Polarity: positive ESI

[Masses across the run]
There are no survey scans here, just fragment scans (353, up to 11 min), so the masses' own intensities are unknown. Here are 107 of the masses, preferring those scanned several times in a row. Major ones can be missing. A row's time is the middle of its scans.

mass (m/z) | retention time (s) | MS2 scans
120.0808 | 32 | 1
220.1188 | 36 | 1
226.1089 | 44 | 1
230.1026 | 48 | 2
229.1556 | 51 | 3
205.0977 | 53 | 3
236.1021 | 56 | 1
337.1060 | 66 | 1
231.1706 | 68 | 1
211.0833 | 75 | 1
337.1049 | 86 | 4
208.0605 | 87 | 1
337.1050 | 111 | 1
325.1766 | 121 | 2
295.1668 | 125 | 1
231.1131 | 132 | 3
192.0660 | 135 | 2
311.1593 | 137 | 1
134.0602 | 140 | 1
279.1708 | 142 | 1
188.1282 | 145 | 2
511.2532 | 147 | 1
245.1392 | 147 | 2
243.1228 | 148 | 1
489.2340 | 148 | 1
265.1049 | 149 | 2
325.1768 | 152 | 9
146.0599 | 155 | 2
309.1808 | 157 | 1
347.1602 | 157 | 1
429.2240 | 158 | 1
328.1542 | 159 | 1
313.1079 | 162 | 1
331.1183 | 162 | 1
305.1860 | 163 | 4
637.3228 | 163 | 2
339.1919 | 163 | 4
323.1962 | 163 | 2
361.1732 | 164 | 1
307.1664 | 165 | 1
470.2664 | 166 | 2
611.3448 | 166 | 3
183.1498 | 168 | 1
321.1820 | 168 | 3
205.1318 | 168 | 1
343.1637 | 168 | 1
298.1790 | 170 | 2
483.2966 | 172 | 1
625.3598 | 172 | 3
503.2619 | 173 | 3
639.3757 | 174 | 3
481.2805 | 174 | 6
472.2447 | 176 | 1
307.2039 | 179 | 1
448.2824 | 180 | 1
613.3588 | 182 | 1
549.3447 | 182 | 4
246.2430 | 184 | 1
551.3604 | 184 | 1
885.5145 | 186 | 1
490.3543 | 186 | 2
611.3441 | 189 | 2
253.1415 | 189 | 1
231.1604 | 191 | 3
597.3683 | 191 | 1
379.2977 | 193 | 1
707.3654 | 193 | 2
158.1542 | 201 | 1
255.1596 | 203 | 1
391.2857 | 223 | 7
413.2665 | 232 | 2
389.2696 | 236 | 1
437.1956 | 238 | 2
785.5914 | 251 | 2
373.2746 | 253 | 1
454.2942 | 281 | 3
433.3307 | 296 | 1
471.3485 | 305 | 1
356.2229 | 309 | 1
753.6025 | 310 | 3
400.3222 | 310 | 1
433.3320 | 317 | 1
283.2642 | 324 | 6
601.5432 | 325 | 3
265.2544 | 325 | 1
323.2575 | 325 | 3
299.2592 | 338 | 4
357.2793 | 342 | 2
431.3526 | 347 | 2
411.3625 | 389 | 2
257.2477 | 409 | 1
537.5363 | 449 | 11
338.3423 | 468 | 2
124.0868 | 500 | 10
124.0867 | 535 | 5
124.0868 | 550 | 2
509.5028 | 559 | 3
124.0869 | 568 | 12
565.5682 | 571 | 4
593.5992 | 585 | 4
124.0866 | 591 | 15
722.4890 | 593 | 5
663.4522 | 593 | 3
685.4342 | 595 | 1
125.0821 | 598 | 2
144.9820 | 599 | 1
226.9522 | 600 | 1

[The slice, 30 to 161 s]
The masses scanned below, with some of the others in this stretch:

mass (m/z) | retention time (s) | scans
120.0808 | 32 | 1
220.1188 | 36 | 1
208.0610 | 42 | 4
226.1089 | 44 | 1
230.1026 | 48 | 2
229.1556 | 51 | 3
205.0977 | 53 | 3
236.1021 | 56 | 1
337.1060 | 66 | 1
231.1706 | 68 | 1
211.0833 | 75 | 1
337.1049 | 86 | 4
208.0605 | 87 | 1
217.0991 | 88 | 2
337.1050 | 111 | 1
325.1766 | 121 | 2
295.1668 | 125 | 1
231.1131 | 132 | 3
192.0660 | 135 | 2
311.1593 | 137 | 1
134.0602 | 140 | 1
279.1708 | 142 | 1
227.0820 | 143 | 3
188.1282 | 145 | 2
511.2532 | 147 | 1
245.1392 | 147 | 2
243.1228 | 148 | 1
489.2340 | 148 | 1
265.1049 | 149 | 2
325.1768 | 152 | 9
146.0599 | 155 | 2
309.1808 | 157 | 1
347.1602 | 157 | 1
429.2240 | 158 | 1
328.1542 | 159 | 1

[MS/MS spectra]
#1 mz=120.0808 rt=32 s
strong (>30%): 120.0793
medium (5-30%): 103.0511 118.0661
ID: Ion formula C8H10N+; adduct and structure open. A better scan would help confirm this.

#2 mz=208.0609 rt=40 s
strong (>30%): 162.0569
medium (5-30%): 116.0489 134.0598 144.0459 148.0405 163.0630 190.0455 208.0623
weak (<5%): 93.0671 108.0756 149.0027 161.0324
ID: Ion formula C10H10NO4+; adduct and structure open. A better scan would help confirm this.

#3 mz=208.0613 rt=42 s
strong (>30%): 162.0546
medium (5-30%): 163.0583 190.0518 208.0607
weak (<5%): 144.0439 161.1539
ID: Likely formula C10H9NO4 ([M+H]+, ion C10H10NO4+). A better scan would help confirm this.
Fragment ions:
- 144.0439 = C9H6NO+
- 162.0546 = C9H8NO2+
- 208.0607 = C10H10NO4+ precursor

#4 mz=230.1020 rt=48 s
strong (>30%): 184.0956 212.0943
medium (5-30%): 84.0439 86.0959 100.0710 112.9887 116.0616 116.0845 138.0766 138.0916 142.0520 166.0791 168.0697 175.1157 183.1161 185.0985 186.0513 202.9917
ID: Best ion formula, uncertain: C10H16NO5+.

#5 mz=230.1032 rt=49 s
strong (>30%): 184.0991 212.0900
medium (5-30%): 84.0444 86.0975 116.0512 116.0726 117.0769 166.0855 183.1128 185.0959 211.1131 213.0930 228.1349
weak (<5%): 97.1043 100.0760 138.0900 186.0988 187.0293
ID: Best ion formula, uncertain: C10H16NO5+. A better scan would help confirm this.

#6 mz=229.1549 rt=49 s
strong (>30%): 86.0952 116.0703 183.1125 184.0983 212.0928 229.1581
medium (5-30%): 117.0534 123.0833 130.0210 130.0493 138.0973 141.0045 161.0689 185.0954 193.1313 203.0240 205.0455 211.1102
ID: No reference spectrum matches. No confident formula. Mass differences fit C2H6O to 183.1125. Low-mass fragments fit 130.0493 C5H8NO3+, 117.0534 C5H9O3+, 116.0703 C5H10NO2+.

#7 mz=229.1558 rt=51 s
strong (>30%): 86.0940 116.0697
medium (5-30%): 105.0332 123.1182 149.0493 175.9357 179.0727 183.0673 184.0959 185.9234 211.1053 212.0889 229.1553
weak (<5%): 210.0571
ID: Likely formula C11H20N2O3 ([M+H]+, ion C11H21N2O3+). A better scan would help confirm this.
Ranked candidates for C11H20N2O3 [M+H]+:
- H-Ile-Pro-OH, CCC(C)C(N)C(=O)N1CCCC1C(=O)O, p=0.07
- Leucylproline, CC(C)CC(N)C(=O)N1CCCC1C(=O)O, p=0.05
- 1-[(2S)-2-aminohexanoyl]pyrrolidine-2-carboxylic acid, CCCCC(N)C(=O)N1CCCC1C(=O)O, p=0.03
- other, p=0.85
Fragment ions:
- 105.0332 = C7H5O+
- 116.0697 = C5H10NO2+
- 184.0959 = C9H14NO3+
- 229.1553 = C11H21N2O3+ precursor

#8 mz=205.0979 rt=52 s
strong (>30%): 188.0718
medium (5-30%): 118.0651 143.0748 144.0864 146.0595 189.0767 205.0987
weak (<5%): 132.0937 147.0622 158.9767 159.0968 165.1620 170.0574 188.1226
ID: Ion formula C11H13N2O2+; adduct and structure open. A better scan would help confirm this.

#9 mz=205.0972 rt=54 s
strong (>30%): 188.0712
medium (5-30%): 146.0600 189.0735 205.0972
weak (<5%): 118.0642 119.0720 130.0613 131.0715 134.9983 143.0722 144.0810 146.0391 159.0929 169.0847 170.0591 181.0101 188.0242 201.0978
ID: Likely Tryptophan, NC(Cc1c[nH]c2ccccc12)C(=O)O (C11H12N2O2, [M+H]+). Likely class: Indoles and derivatives.
Ranked candidates for C11H12N2O2 [M+H]+:
- Tryptophan, NC(Cc1c[nH]c2ccccc12)C(=O)O, p=0.81
- other, p=0.19
Fragment ions:
- 146.0600 = C9H8NO+
- 188.0712 = C11H10NO2+
- 205.0972 = C11H13N2O2+ precursor

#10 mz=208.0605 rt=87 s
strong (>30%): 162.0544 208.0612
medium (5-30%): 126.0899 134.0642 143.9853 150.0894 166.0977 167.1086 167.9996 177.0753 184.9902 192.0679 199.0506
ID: Likely formula C10H9NO4 ([M+H]+, ion C10H10NO4+).
Ranked candidates for C10H9NO4 [M+H]+:
- 6,8-dihydroxy-3,4-dihydroisoquinoline-3-carboxylic acid, O=C(O)C1Cc2cc(O)cc(O)c2C=N1, p=0.10
- other, p=0.90
Fragment ions:
- 162.0544 = C9H8NO2+
- 208.0612 = C10H10NO4+ precursor

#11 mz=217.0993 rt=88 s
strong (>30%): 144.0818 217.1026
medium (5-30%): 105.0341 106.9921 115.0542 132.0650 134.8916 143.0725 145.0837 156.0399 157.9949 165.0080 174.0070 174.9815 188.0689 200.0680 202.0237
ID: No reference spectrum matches. No confident formula. Low-mass fragments fit 115.0542 C9H7+.

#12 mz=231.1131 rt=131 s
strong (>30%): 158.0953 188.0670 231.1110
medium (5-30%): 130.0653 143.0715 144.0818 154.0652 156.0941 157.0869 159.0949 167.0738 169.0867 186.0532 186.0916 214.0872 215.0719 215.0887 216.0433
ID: Likely Tetrahydroharman-3-carboxylic acid, CC1NC(C(=O)O)Cc2c1[nH]c1ccccc21 (C13H14N2O2, [M+H]+). Likely class: Harmala alkaloids. A better scan would help confirm this.
Ranked candidates for C13H14N2O2 [M+H]+:
- Tetrahydroharman-3-carboxylic acid, CC1NC(C(=O)O)Cc2c1[nH]c1ccccc21, p=0.77
- other, p=0.23
Fragment ions:
- 130.0653 = C9H8N+ indolylmethyl (quinolinium)
- 154.0652 = C11H8N+
- 158.0953 = C11H12N+
- 167.0738 = C12H9N+•
- 186.0916 = C12H12NO+
- 214.0872 = C13H12NO2+
- 231.1110 = C13H15N2O2+ precursor

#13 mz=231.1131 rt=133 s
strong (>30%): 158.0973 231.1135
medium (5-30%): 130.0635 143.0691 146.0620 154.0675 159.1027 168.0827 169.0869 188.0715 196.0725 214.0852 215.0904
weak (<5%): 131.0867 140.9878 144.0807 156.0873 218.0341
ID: Likely Tetrahydroharman-3-carboxylic acid, CC1NC(C(=O)O)Cc2c1[nH]c1ccccc21 (C13H14N2O2, [M+H]+). Likely class: Harmala alkaloids. A better scan would help confirm this.
Ranked candidates for C13H14N2O2 [M+H]+:
- Tetrahydroharman-3-carboxylic acid, CC1NC(C(=O)O)Cc2c1[nH]c1ccccc21, p=0.77
- other, p=0.23
Fragment ions:
- 144.0807 = C10H10N+
- 158.0973 = C11H12N+
- 188.0715 = C11H10NO2+
- 214.0852 = C13H12NO2+
- 231.1135 = C13H15N2O2+ precursor

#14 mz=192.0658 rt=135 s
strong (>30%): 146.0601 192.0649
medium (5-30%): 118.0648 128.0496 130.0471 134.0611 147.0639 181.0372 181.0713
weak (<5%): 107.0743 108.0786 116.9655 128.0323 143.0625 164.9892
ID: Likely formula C10H9NO3 ([M+H]+, ion C10H10NO3+). A better scan would help confirm this.
Ranked candidates for C10H9NO3 [M+H]+:
- 5-hydroxyindole-3-acetic acid, O=C(O)Cc1c[nH]c2ccc(O)cc12, p=0.27
- other, p=0.73
Fragment ions:
- 118.0648 = C8H8N+
- 128.0496 = C9H6N+
- 146.0601 = C9H8NO+
- 192.0649 = C10H10NO3+ precursor

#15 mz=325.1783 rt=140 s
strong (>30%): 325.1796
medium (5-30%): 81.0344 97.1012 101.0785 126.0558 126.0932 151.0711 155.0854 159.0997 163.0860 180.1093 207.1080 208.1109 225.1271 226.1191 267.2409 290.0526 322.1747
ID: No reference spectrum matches. No confident formula. Low-mass fragments fit 155.0854 C12H11+, 126.0558 C6H8NO2+, 97.1012 C7H13+, 81.0344 C5H5O+.

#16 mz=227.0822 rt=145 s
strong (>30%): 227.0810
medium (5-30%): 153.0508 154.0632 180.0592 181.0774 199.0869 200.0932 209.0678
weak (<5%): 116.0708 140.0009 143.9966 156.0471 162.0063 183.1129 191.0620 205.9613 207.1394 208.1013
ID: Likely formula C13H10N2O2 ([M+H]+, ion C13H11N2O2+).

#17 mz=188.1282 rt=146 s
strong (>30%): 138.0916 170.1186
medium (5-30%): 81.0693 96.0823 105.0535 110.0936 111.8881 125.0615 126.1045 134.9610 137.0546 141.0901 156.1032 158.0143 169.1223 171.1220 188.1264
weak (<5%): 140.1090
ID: Ion formula C9H18NO3+; adduct and structure open. A better scan would help confirm this.

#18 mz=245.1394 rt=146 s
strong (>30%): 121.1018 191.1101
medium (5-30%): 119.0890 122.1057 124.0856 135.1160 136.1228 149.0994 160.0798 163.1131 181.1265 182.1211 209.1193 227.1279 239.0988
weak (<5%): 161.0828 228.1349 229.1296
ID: Best ion formula, uncertain: C12H21O5+. This ion alone may not settle the call.
Fragment ions:
- 121.1018 = C9H13+
- 135.1160 = C10H15+
- 227.1279 = C12H19O4+

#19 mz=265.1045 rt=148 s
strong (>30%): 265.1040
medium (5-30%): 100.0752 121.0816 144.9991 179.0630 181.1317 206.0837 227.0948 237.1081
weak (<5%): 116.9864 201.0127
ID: Ion formula C12H18NaO5+; adduct and structure open. This ion alone may not settle the call.

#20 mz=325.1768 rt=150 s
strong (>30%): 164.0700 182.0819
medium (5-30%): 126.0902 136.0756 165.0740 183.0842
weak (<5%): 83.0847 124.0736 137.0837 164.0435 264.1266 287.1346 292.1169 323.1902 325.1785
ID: Best ion formula, uncertain: C16H25N2O5+. A better scan would help confirm this.
Fragment ions:
- 126.0902 = C7H12NO+
- 136.0756 = C8H10NO+
- 164.0700 = C9H10NO2+
- 182.0819 = C9H12NO3+
- 325.1785 = C16H25N2O5+ precursor

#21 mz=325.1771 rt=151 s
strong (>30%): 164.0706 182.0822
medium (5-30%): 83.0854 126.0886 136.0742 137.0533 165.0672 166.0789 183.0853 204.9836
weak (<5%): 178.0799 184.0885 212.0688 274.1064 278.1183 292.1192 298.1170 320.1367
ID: Best ion formula, uncertain: C16H25N2O5+. A better scan would help confirm this.
Fragment ions:
- 83.0854 = C6H11+
- 164.0706 = C9H10NO2+
- 182.0822 = C9H12NO3+

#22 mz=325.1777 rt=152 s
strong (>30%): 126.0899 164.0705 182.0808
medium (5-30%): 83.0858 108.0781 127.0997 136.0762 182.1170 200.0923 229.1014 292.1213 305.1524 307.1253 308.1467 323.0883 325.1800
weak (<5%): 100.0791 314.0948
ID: Best ion formula, uncertain: C16H25N2O5+. A better scan would help confirm this.
Fragment ions:
- 83.0858 = C6H11+
- 136.0762 = C8H10NO+
- 164.0705 = C9H10NO2+
- 182.0808 = C9H12NO3+
- 182.1170 = C10H16NO2+
- 200.0923 = C9H14NO4+

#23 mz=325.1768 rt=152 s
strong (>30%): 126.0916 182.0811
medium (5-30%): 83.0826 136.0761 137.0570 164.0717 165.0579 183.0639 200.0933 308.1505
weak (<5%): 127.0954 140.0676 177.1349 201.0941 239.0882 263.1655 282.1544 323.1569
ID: Best ion formula, uncertain: C16H25N2O5+.
Fragment ions:
- 126.0916 = C7H12NO+
- 136.0761 = C8H10NO+
- 165.0579 = C12H7N+•
- 182.0811 = C9H12NO3+
- 183.0639 = C9H11O4+
- 308.1505 = C16H22NO5+

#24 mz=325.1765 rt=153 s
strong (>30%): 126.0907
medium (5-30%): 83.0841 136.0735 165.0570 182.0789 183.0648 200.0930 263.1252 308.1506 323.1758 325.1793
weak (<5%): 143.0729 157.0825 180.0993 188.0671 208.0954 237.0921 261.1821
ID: Best ion formula, uncertain: C16H25N2O5+.
Fragment ions:
- 126.0907 = C7H12NO+
- 183.0648 = C9H11O4+
- 308.1506 = C16H22NO5+

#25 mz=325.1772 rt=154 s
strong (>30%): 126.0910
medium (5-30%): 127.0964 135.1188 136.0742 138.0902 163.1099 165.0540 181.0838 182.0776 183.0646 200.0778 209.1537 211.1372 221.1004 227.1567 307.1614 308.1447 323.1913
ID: Best ion formula, uncertain: C16H25N2O5+. A better scan would help confirm this.
Fragment ions:
- 126.0910 = C7H12NO+
- 138.0902 = C8H12NO+
- 165.0540 = C9H9O3+
- 183.0646 = C9H11O4+
- 209.1537 = C13H21O2+

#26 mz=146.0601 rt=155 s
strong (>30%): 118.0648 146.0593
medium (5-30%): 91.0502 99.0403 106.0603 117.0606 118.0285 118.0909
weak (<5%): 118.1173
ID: Ion formula C9H8NO+; adduct and structure open. A better scan would help confirm this.
Fragment ions:
- 118.0285 = C7H4NO+
- 118.0648 = C8H8N+
- 146.0593 = C9H8NO+ precursor

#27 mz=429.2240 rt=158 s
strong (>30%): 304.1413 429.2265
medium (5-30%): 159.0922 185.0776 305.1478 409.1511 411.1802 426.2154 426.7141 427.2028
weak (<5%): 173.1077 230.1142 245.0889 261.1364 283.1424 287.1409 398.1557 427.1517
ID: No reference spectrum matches. No confident formula.

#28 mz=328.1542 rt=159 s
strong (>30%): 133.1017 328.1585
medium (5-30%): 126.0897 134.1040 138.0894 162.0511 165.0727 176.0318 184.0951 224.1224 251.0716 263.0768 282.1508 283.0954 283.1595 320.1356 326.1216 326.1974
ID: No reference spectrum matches. No confident formula. Low-mass fragments fit 133.1017 C10H13+.

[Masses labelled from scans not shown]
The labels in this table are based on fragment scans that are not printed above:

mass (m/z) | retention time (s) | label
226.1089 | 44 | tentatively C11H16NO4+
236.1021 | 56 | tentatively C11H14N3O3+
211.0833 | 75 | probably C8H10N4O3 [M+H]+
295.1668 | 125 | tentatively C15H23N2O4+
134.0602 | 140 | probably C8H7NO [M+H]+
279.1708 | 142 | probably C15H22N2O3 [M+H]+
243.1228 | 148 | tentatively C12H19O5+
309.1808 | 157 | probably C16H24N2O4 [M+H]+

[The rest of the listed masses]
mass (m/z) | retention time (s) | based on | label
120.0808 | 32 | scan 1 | probably C8H10N+
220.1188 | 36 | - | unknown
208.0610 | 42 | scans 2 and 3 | probably C10H9NO4 [M+H]+
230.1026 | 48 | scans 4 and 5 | tentatively C10H16NO5+
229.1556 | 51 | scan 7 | probably C11H20N2O3 [M+H]+
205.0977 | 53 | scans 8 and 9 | likely Tryptophan, C11H12N2O2 [M+H]+
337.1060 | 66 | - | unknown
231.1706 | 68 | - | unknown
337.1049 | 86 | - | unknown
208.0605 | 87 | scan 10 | probably C10H9NO4 [M+H]+
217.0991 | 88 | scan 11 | unknown
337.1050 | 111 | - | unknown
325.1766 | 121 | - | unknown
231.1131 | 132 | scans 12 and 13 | likely Tetrahydroharman-3-carboxylic acid, C13H14N2O2 [M+H]+
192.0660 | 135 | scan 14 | probably C10H9NO3 [M+H]+
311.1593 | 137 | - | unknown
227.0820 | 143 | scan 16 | probably C13H10N2O2 [M+H]+
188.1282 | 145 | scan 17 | probably C9H18NO3+
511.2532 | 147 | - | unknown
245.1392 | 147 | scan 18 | tentatively C12H21O5+
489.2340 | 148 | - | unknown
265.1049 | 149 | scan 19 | probably C12H18NaO5+
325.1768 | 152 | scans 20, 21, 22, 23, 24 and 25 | tentatively C16H25N2O5+
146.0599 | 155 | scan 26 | probably C9H8NO+
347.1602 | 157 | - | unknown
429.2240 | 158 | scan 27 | unknown
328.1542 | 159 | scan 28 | unknown